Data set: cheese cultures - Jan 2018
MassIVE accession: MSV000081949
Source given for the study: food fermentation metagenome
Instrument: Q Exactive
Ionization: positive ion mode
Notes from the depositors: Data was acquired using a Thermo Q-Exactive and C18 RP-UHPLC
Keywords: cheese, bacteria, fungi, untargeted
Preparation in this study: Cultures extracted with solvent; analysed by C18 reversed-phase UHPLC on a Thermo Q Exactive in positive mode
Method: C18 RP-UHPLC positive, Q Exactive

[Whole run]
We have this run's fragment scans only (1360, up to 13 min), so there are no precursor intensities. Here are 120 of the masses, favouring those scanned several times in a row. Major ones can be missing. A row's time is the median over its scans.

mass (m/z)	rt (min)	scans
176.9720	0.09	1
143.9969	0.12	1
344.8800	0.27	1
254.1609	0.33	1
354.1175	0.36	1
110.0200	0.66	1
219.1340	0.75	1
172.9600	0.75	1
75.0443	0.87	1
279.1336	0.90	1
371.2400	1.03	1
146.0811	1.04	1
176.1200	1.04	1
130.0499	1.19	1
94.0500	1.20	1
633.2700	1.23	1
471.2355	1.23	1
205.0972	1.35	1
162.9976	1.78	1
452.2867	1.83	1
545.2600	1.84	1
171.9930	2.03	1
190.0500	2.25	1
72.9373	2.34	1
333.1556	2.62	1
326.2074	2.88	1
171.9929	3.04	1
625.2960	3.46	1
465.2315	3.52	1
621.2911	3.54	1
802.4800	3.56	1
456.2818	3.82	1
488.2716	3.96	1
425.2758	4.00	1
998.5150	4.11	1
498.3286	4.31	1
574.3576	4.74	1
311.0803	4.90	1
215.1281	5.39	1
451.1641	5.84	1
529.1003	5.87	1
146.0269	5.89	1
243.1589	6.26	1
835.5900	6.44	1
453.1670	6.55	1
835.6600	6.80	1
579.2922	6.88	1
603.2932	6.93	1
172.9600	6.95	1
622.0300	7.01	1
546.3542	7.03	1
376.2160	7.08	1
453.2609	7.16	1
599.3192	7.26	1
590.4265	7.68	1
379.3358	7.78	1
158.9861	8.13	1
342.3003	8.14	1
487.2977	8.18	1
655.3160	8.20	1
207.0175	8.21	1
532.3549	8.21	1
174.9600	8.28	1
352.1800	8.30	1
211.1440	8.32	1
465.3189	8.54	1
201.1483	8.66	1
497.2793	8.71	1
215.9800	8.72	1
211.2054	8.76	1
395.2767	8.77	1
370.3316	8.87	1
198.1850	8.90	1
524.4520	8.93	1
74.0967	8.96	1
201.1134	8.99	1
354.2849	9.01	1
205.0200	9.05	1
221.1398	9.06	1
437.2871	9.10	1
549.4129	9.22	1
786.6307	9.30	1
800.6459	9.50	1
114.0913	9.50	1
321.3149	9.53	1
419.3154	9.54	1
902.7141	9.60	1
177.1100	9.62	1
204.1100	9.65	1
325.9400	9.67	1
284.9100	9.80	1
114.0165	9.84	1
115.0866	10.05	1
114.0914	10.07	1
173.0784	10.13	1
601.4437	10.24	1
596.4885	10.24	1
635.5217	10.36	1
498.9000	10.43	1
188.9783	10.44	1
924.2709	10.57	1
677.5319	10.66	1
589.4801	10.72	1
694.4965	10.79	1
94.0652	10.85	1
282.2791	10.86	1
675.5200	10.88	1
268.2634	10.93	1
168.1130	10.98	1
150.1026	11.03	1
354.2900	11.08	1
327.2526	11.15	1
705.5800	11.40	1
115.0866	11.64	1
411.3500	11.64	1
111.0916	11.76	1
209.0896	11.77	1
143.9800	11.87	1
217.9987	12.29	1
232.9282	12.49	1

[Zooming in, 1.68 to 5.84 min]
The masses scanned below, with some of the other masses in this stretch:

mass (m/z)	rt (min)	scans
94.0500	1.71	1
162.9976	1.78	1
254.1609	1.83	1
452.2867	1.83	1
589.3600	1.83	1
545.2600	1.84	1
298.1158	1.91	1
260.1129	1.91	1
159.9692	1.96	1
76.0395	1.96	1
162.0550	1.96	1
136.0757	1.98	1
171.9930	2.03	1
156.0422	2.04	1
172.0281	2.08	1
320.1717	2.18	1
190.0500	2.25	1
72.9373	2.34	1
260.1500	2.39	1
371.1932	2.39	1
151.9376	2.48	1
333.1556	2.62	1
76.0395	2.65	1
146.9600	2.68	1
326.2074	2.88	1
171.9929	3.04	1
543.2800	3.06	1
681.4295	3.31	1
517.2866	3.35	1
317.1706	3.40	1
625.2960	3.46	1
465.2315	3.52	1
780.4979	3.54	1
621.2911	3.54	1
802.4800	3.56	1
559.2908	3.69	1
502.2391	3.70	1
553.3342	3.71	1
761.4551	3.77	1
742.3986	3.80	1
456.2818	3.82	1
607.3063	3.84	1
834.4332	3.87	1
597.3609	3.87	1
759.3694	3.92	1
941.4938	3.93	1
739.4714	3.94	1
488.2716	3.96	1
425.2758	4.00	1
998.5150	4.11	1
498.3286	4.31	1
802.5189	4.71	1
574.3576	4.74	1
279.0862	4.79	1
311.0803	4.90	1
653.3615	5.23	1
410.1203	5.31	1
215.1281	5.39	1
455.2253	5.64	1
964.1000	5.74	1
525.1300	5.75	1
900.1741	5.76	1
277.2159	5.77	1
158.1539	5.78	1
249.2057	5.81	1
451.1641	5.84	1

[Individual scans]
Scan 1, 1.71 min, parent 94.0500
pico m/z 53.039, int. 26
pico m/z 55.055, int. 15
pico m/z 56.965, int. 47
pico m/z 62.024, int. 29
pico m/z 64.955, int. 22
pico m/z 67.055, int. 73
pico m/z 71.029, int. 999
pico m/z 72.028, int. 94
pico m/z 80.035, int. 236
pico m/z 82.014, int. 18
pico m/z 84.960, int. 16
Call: Tentative composition C2H8NO3+. Another ion of the same compound would help confirm this. Some main peaks are unassigned, so the spectrum may be mixed.

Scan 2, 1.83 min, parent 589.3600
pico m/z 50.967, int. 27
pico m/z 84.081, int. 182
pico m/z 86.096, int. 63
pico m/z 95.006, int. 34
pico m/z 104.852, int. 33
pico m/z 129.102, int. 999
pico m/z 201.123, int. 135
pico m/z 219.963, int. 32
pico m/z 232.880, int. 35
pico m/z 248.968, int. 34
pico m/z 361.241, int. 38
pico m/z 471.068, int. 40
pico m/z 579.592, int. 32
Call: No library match. No confident formula. Fragments with one fitting formula: 129.102 C6H13N2O+, 86.096 C5H12N+, 84.081 C5H10N+.

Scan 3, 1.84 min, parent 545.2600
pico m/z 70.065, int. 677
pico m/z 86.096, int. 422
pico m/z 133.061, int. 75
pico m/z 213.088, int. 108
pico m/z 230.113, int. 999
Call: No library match. Candidate ion formulas, none certain: C27H37N4O8+, score 0.24. Fragments with one fitting formula: 86.096 C5H12N+, 70.065 C4H8N+.

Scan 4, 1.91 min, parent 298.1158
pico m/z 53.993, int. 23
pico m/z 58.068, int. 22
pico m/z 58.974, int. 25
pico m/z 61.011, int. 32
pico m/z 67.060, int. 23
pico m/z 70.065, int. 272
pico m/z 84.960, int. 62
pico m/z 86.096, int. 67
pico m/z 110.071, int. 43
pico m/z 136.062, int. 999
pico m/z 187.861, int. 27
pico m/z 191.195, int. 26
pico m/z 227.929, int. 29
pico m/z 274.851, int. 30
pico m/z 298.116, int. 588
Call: Tentative composition C14H17N3NaO3+. Another ion of the same compound would help confirm this.

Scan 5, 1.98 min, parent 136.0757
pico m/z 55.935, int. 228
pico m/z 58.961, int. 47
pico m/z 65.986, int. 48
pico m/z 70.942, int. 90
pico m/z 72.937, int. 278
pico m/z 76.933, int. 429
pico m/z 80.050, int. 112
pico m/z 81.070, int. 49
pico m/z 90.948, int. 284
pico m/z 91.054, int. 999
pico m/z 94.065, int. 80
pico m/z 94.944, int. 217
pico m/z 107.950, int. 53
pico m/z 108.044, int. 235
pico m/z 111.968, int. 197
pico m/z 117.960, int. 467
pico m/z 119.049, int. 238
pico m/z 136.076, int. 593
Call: The ion is C8H10NO+.

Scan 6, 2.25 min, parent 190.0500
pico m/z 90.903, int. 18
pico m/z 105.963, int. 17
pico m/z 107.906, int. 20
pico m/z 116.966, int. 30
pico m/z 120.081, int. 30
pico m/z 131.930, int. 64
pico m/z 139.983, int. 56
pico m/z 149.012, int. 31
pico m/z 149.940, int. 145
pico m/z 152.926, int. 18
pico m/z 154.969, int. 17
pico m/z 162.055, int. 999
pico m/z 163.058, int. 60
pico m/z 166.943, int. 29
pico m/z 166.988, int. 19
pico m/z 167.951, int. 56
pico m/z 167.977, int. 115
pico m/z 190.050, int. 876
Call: Likely Kynurenic acid, O=C(O)c1cc(=O)c2ccccc2[nH]1 (C10H7NO3, [M+H]+). (p = 0.75).
Ranked candidates for C10H7NO3 [M+H]+: 75% Kynurenic acid, O=C(O)c1cc(=O)c2ccccc2[nH]1; 25% something else
Assigned peaks: m/z 162.055 C9H8NO2+; m/z 190.050 precursor

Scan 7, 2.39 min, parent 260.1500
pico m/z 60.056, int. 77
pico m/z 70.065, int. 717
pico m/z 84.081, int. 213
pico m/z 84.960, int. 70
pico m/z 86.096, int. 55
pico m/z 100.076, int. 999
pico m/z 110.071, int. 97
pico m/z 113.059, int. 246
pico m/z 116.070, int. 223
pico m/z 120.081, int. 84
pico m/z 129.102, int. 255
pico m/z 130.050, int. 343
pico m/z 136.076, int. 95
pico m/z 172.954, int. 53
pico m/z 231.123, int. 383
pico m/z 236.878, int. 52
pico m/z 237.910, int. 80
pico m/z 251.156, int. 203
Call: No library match. Candidate ion formulas, none certain: C12H22NO5+, score 0.26. Fragments with one fitting formula: 130.050 C5H8NO3+, 116.070 C5H10NO2+, 113.059 C6H9O2+, 110.071 C5H8N3+, 100.076 C5H10NO+, 86.096 C5H12N+, 84.081 C5H10N+, 70.065 C4H8N+.

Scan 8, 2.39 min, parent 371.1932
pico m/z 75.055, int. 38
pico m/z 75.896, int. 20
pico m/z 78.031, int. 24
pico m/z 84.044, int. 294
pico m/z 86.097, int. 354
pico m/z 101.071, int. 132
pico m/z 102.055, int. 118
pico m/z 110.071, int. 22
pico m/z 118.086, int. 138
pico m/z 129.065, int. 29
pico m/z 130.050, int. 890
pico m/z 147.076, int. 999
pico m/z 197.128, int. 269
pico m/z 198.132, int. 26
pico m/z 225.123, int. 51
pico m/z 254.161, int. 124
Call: Ion C16H27N4O6+, likely [M+H]+ of C16H26N4O6; structure open. (p = 0.79). Class: Carboxylic acids and derivatives.
Ranked candidates for C16H26N4O6 [M+H]+: 7% CC(C)CC(NC(=O)C1CCC(=O)N1)C(=O)NC(CCC(N)=O)C(=O)O (in silico); 5% CCC(C)C(NC(=O)C1CCC(=O)N1)C(=O)NC(CCC(N)=O)C(=O)O (in silico); 88% something else
Assigned peaks: m/z 84.044 C4H6NO+; m/z 86.097 C5H12N+; m/z 101.071 C4H9N2O+; m/z 102.055 C4H8NO2+; m/z 118.086 C5H12NO2+; m/z 130.050 C5H8NO3+; m/z 147.076 C5H11N2O3+; m/z 197.128 C10H17N2O2+; m/z 225.123 C11H17N2O3+

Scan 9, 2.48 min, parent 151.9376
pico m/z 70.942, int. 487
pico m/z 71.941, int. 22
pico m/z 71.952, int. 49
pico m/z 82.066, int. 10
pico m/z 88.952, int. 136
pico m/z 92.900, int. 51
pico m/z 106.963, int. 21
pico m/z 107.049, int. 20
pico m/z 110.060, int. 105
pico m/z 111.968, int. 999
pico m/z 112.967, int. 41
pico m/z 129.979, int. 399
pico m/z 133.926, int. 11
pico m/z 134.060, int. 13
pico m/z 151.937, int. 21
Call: Reads as inorganic or metal-containing ion. (p = 0.80)

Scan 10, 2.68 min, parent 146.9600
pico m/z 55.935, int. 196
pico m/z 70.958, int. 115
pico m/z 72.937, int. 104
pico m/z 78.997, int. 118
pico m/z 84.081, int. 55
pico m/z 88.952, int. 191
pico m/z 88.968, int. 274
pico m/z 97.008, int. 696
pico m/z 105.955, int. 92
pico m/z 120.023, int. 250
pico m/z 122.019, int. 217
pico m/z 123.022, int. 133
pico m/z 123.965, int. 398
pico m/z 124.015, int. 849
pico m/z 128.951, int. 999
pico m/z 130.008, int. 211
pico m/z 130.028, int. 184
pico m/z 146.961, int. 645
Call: Reads as inorganic or metal-containing ion. (p = 0.80)

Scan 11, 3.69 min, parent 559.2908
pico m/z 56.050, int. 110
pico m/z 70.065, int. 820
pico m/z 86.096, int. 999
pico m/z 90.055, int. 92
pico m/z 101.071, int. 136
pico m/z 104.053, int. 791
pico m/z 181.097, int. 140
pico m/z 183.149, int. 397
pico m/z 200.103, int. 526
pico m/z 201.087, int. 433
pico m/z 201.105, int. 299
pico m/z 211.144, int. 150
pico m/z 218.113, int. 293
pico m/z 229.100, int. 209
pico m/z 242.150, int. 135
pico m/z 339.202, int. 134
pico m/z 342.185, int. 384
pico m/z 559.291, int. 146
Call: [M+H]+ of C24H42N6O7S; a weak lead is CCC(C)C(NC(=O)C1CCCN1C(=O)C(N)CCSC)C(=O)NC(CCC(N)=O)C(=O)NC(C)C(=O)O or something close to it. (p = 0.52). Class: Polypeptides.
Ranked candidates for C24H42N6O7S [M+H]+: 28% CCC(C)C(NC(=O)C1CCCN1C(=O)C(N)CCSC)C(=O)NC(CCC(N)=O)C(=O)NC(C)C(=O)O; 72% something else
Assigned peaks: m/z 56.050 C3H6N+; m/z 70.065 C4H8N+; m/z 86.096 C5H12N+; m/z 90.055 C3H8NO2+; m/z 101.071 C4H9N2O+; m/z 104.053 C4H10NS+; m/z 181.097 C9H13N2O2+; m/z 183.149 C10H19N2O+; m/z 200.103 C8H14N3O3+; m/z 201.087 C8H13N2O4+; m/z 201.105 C9H17N2OS+; m/z 211.144 C11H19N2O2+; m/z 218.113 C8H16N3O4+; m/z 242.150 C11H20N3O3+; m/z 339.202 C16H27N4O4+; m/z 342.185 C16H28N3O3S+; m/z 559.291 precursor

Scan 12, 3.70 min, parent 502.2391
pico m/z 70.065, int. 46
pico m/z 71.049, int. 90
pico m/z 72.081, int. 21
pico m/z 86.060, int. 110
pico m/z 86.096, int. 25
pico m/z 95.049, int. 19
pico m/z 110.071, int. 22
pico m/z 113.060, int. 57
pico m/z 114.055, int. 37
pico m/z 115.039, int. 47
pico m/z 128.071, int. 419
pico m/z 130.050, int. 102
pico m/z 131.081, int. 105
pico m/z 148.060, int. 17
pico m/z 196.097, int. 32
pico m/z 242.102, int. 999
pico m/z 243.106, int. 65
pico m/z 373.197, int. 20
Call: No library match. Candidate ion formulas, none certain: C22H36N3O10+, score 0.49. Fragments with one fitting formula: 131.081 C5H11N2O2+, 130.050 C5H8NO3+, 128.071 C6H10NO2+, 113.060 C6H9O2+, 86.060 C4H8NO+, 71.049 C4H7O+.

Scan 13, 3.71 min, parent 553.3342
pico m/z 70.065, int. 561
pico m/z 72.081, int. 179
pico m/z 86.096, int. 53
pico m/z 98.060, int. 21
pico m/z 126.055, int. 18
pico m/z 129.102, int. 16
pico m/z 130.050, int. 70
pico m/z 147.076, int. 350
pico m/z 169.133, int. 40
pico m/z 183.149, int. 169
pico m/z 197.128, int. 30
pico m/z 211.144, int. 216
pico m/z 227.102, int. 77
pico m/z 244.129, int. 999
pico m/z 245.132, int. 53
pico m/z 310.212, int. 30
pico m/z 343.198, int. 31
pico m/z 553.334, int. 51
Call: [M+H]+ of C26H44N6O7; a weak lead is CC(C)CC(N)C(=O)N1CCCC1C(=O)NC(C(=O)N1CCCC1C(=O)NC(CCC(N)=O)C(=O)O)C(C)C or something close to it. (p = 0.55).
Assigned peaks: m/z 70.065 C4H8N+; m/z 72.081 C4H10N+; m/z 86.096 C5H12N+; m/z 130.050 C5H8NO3+; m/z 147.076 C5H11N2O3+; m/z 183.149 C10H19N2O+; m/z 211.144 C11H19N2O2+; m/z 227.102 C10H15N2O4+; m/z 244.129 C10H18N3O4+; m/z 553.334 precursor

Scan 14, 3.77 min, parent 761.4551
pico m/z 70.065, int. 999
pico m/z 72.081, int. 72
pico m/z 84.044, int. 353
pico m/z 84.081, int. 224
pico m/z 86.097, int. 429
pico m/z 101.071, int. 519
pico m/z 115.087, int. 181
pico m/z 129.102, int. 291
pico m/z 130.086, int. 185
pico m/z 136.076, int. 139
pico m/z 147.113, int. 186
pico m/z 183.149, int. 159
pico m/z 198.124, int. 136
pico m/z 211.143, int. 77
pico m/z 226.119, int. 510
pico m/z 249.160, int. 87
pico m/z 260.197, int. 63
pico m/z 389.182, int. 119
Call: [M+H]+ of C37H60N8O9; a weak lead is CC(C)CC(N)C(=O)N1CCCC1C(=O)NC(CCC(N)=O)C(=O)NC(Cc1ccc(O)cc1)C(=O)NC(CC(C)C)C(=O)NC(CCCCN)C(=O)O or something close to it. (p = 0.52). Class: Polypeptides.
Ranked candidates for C37H60N8O9 [M+H]+: 11% CC(C)CC(N)C(=O)N1CCCC1C(=O)NC(CCC(N)=O)C(=O)NC(Cc1ccc(O)cc1)C(=O)NC(CC(C)C)C(=O)NC(CCCCN)C(=O)O; 89% something else
Assigned peaks: m/z 70.065 C4H8N+; m/z 72.081 C4H10N+; m/z 84.044 C4H6NO+; m/z 84.081 C5H10N+; m/z 86.097 C5H12N+; m/z 101.071 C4H9N2O+; m/z 115.087 C5H11N2O+; m/z 129.102 C6H13N2O+; m/z 130.086 C6H12NO2+; m/z 136.076 C8H10NO+; m/z 147.113 C6H15N2O2+; m/z 183.149 C10H19N2O+; m/z 198.124 C9H16N3O2+; m/z 211.143 C11H19N2O2+; m/z 226.119 C10H16N3O3+; m/z 249.160 C14H21N2O2+; m/z 260.197 C12H26N3O3+

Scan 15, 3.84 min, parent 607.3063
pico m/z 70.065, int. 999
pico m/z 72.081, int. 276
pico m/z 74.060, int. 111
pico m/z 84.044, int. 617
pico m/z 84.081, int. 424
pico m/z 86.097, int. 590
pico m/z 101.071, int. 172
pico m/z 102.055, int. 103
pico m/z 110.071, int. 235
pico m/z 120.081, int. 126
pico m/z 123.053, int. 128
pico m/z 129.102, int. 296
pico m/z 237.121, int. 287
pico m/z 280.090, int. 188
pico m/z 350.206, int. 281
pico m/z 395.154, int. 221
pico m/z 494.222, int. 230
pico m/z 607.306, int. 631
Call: Ion C26H44N6NaO9+, likely [M+Na]+ of C26H44N6O9; structure open. Another ion of the same compound would help confirm this. (p = 0.84).
Assigned peaks: m/z 70.065 C4H8N+; m/z 72.081 C4H10N+; m/z 74.060 C3H8NO+; m/z 84.044 C4H6NO+; m/z 84.081 C5H10N+; m/z 86.097 C5H12N+; m/z 101.071 C4H9N2O+; m/z 102.055 C4H8NO2+; m/z 110.071 C5H8N3+; m/z 120.081 C8H10N+; m/z 123.053 C4H8N2NaO+; m/z 129.102 C6H13N2O+; m/z 237.121 C10H18N2NaO3+; m/z 280.090 C10H15N3NaO5+; m/z 350.206 C16H29N3NaO4+; m/z 494.222 C20H33N5NaO8+; m/z 607.306 precursor

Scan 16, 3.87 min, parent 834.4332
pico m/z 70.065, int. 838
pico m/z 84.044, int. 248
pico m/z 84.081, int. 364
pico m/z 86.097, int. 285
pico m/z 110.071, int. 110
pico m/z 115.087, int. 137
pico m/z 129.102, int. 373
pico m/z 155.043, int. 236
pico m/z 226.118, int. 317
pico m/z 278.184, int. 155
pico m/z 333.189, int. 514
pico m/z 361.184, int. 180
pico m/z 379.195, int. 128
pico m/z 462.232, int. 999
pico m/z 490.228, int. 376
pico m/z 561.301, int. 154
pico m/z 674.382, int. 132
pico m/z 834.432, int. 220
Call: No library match. No confident formula. Fragments with one fitting formula: 129.102 C6H13N2O+, 115.087 C5H11N2O+, 110.071 C5H8N3+, 86.097 C5H12N+, 84.081 C5H10N+, 84.044 C4H6NO+, 70.065 C4H8N+.

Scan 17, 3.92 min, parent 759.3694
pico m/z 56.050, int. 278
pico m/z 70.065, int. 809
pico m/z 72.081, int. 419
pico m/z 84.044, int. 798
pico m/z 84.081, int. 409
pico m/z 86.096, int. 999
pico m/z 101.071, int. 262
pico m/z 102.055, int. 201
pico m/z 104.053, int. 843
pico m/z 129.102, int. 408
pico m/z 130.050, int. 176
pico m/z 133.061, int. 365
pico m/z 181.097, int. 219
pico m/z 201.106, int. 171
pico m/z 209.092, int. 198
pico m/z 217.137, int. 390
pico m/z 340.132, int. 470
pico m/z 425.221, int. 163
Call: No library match. No confident formula. Fragments with one fitting formula: 130.050 C5H8NO3+, 129.102 C6H13N2O+, 102.055 C4H8NO2+, 101.071 C4H9N2O+, 86.096 C5H12N+, 84.081 C5H10N+, 84.044 C4H6NO+, 72.081 C4H10N+, 70.065 C4H8N+, 56.050 C3H6N+.

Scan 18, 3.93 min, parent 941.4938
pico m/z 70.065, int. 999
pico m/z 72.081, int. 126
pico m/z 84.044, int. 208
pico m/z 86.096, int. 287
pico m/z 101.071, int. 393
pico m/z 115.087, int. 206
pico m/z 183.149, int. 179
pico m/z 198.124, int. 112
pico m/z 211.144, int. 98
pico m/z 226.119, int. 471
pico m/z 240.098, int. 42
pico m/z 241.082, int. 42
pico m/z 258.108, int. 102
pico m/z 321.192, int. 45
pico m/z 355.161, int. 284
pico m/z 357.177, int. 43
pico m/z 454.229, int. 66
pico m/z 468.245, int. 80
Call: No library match. No confident formula. Fragments with one fitting formula: 115.087 C5H11N2O+, 101.071 C4H9N2O+, 86.096 C5H12N+, 84.044 C4H6NO+, 72.081 C4H10N+, 70.065 C4H8N+.

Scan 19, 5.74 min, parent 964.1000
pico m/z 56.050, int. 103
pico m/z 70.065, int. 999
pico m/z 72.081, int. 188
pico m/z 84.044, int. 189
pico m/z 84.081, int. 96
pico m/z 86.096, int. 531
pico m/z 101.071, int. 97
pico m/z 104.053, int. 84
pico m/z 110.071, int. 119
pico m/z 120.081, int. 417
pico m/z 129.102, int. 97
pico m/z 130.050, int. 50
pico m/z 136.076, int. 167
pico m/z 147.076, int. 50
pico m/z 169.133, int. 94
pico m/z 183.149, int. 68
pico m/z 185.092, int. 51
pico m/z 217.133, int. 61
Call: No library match. No confident formula. Fragments with one fitting formula: 169.133 C9H17N2O+, 136.076 C8H10NO+, 130.050 C5H8NO3+, 129.102 C6H13N2O+, 120.081 C8H10N+, 110.071 C5H8N3+, 101.071 C4H9N2O+, 86.096 C5H12N+, 84.081 C5H10N+, 84.044 C4H6NO+, 72.081 C4H10N+, 70.065 C4H8N+, 56.050 C3H6N+.

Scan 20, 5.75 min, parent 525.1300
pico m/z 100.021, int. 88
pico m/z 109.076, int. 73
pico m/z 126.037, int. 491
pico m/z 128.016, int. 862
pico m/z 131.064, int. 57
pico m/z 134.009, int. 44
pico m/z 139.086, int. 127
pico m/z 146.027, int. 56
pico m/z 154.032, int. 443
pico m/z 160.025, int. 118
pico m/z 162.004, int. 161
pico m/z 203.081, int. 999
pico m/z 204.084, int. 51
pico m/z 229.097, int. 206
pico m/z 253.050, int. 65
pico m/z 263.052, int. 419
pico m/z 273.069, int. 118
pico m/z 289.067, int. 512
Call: Ion C22H29N4O5S3+, likely [M+H]+ of C22H28N4O5S3; structure open. (p = 0.78).
Assigned peaks: m/z 100.021 C4H6NS+; m/z 109.076 C6H9N2+; m/z 126.037 C6H8NS+; m/z 128.016 C5H6NOS+; m/z 131.064 C5H11N2S+; m/z 139.086 C7H11N2O+; m/z 146.027 C5H8NO2S+; m/z 154.032 C7H8NOS+; m/z 162.004 C5H8NOS2+; m/z 203.081 C11H11N2O2+; m/z 253.050 C15H9O4+

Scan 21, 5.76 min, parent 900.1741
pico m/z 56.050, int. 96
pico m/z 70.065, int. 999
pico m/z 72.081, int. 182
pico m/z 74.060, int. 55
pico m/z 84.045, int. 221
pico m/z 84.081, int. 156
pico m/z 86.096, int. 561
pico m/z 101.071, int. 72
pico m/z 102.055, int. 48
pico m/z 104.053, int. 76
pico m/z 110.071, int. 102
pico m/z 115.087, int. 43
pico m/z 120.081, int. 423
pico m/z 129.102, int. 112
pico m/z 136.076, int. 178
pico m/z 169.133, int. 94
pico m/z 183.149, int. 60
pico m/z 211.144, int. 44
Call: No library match. No confident formula. Fragments with one fitting formula: 169.133 C9H17N2O+, 136.076 C8H10NO+, 129.102 C6H13N2O+, 120.081 C8H10N+, 110.071 C5H8N3+, 101.071 C4H9N2O+, 86.096 C5H12N+, 84.081 C5H10N+, 84.045 C4H6NO+, 74.060 C3H8NO+, 72.081 C4H10N+, 70.065 C4H8N+, 56.050 C3H6N+.

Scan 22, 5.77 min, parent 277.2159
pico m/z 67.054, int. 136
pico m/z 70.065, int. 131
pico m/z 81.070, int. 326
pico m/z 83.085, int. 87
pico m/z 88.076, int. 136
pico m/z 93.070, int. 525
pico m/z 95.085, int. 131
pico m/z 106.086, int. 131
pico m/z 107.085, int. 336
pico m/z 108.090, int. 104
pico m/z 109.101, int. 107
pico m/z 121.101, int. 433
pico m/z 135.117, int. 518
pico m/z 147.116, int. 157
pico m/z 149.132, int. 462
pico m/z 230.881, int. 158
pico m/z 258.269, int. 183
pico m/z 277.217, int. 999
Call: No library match. No confident formula. Fragments with one fitting formula: 149.132 C11H17+, 147.116 C11H15+, 135.117 C10H15+, 121.101 C9H13+, 109.101 C8H13+, 107.085 C8H11+, 95.085 C7H11+, 93.070 C7H9+, 83.085 C6H11+, 81.070 C6H9+, 70.065 C4H8N+, 67.054 C5H7+.

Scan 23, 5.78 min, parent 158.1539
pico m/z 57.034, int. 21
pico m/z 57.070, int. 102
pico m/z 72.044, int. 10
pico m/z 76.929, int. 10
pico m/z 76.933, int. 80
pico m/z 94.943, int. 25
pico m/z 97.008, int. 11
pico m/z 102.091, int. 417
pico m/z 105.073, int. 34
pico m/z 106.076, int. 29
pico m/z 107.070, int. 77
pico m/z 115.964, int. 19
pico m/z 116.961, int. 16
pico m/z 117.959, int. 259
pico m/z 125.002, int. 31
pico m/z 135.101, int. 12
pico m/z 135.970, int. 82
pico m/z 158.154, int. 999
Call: Tentative composition C9H20NO+. (p = 0.58).
Assigned peaks: m/z 57.034 C3H5O+; m/z 57.070 C4H9+; m/z 102.091 C5H12NO+; m/z 158.154 precursor

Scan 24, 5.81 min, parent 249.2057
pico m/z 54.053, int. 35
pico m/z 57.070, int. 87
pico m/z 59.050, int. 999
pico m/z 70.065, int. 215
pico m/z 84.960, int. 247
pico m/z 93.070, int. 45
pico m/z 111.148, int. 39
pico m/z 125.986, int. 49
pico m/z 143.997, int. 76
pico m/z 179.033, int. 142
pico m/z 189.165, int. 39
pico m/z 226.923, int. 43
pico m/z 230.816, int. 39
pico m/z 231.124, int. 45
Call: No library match. No confident formula. Fragments with one fitting formula: 70.065 C4H8N+, 59.050 C3H7O+, 57.070 C4H9+.

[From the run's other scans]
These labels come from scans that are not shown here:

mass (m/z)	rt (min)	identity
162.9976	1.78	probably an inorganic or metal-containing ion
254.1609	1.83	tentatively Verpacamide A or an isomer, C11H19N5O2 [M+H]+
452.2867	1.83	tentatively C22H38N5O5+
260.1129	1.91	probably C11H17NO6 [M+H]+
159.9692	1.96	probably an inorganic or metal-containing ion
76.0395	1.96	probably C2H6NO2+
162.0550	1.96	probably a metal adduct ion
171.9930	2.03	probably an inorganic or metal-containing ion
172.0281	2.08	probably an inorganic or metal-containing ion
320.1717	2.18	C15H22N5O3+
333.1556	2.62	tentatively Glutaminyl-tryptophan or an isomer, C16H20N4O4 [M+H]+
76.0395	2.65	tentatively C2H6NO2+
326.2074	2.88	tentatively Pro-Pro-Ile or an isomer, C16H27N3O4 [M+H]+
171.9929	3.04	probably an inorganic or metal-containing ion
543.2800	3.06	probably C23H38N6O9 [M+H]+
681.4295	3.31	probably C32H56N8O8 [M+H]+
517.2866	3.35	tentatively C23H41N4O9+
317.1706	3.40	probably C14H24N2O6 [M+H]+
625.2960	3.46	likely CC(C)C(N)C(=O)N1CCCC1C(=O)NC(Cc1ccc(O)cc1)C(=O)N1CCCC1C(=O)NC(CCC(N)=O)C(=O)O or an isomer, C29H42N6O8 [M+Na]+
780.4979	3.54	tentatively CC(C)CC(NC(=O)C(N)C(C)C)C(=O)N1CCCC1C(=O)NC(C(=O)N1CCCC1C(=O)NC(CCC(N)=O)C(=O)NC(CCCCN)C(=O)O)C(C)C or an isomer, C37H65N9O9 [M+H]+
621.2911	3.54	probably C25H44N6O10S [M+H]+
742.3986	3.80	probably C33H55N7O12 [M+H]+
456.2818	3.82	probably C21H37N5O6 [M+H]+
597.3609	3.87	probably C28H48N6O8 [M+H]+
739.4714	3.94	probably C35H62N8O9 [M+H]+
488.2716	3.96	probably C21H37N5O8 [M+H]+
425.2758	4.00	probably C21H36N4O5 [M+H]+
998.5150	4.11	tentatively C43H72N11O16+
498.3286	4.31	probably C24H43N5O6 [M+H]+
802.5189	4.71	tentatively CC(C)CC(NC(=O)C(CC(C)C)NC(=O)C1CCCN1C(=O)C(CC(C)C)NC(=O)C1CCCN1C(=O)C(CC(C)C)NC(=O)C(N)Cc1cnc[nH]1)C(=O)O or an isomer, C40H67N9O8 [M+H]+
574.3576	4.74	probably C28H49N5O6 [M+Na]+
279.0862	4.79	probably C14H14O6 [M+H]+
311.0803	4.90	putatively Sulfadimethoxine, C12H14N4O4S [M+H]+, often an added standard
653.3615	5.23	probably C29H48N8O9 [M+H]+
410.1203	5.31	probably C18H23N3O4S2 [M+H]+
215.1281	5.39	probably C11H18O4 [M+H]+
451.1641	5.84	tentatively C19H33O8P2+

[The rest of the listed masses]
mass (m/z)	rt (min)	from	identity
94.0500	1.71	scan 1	tentatively C2H8NO3+ (the spectrum may be mixed)
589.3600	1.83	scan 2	unassigned
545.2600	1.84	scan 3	unassigned
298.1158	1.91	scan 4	tentatively C14H17N3NaO3+
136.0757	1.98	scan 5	probably C8H10NO+
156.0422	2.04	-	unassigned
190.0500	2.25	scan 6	likely Kynurenic acid, C10H7NO3 [M+H]+
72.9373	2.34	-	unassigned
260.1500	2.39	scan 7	unassigned
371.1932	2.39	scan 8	probably C16H26N4O6 [M+H]+
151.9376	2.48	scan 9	probably an inorganic or metal-containing ion
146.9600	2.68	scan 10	probably an inorganic or metal-containing ion
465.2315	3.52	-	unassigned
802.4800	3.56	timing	probably [M+Na]+ of the molecule that gives 780.4979 (C37H65N9O9)
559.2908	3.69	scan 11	tentatively CCC(C)C(NC(=O)C1CCCN1C(=O)C(N)CCSC)C(=O)NC(CCC(N)=O)C(=O)NC(C)C(=O)O or an isomer, C24H42N6O7S [M+H]+
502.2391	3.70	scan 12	unassigned
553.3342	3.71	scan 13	tentatively CC(C)CC(N)C(=O)N1CCCC1C(=O)NC(C(=O)N1CCCC1C(=O)NC(CCC(N)=O)C(=O)O)C(C)C or an isomer, C26H44N6O7 [M+H]+
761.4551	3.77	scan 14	tentatively CC(C)CC(N)C(=O)N1CCCC1C(=O)NC(CCC(N)=O)C(=O)NC(Cc1ccc(O)cc1)C(=O)NC(CC(C)C)C(=O)NC(CCCCN)C(=O)O or an isomer, C37H60N8O9 [M+H]+
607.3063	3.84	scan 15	probably C26H44N6O9 [M+Na]+
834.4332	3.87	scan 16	unassigned
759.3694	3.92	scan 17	unassigned
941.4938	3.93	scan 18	unassigned
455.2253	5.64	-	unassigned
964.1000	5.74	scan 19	unassigned
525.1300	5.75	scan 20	probably C22H28N4O5S3 [M+H]+
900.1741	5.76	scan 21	unassigned
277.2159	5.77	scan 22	unassigned
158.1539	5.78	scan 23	tentatively C9H20NO+
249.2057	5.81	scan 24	unassigned

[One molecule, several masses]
- At 3.54 min, 2 masses probably come from one molecule, tentatively CC(C)CC(NC(=O)C(N)C(C)C)C(=O)N1CCCC1C(=O)NC(C(=O)N1CCCC1C(=O)NC(CCC(N)=O)C(=O)NC(CCCCN)C(=O)O)C(C)C or an isomer (C37H65N9O9): 780.4979 [M+H]+ and 802.4800 [M+Na]+.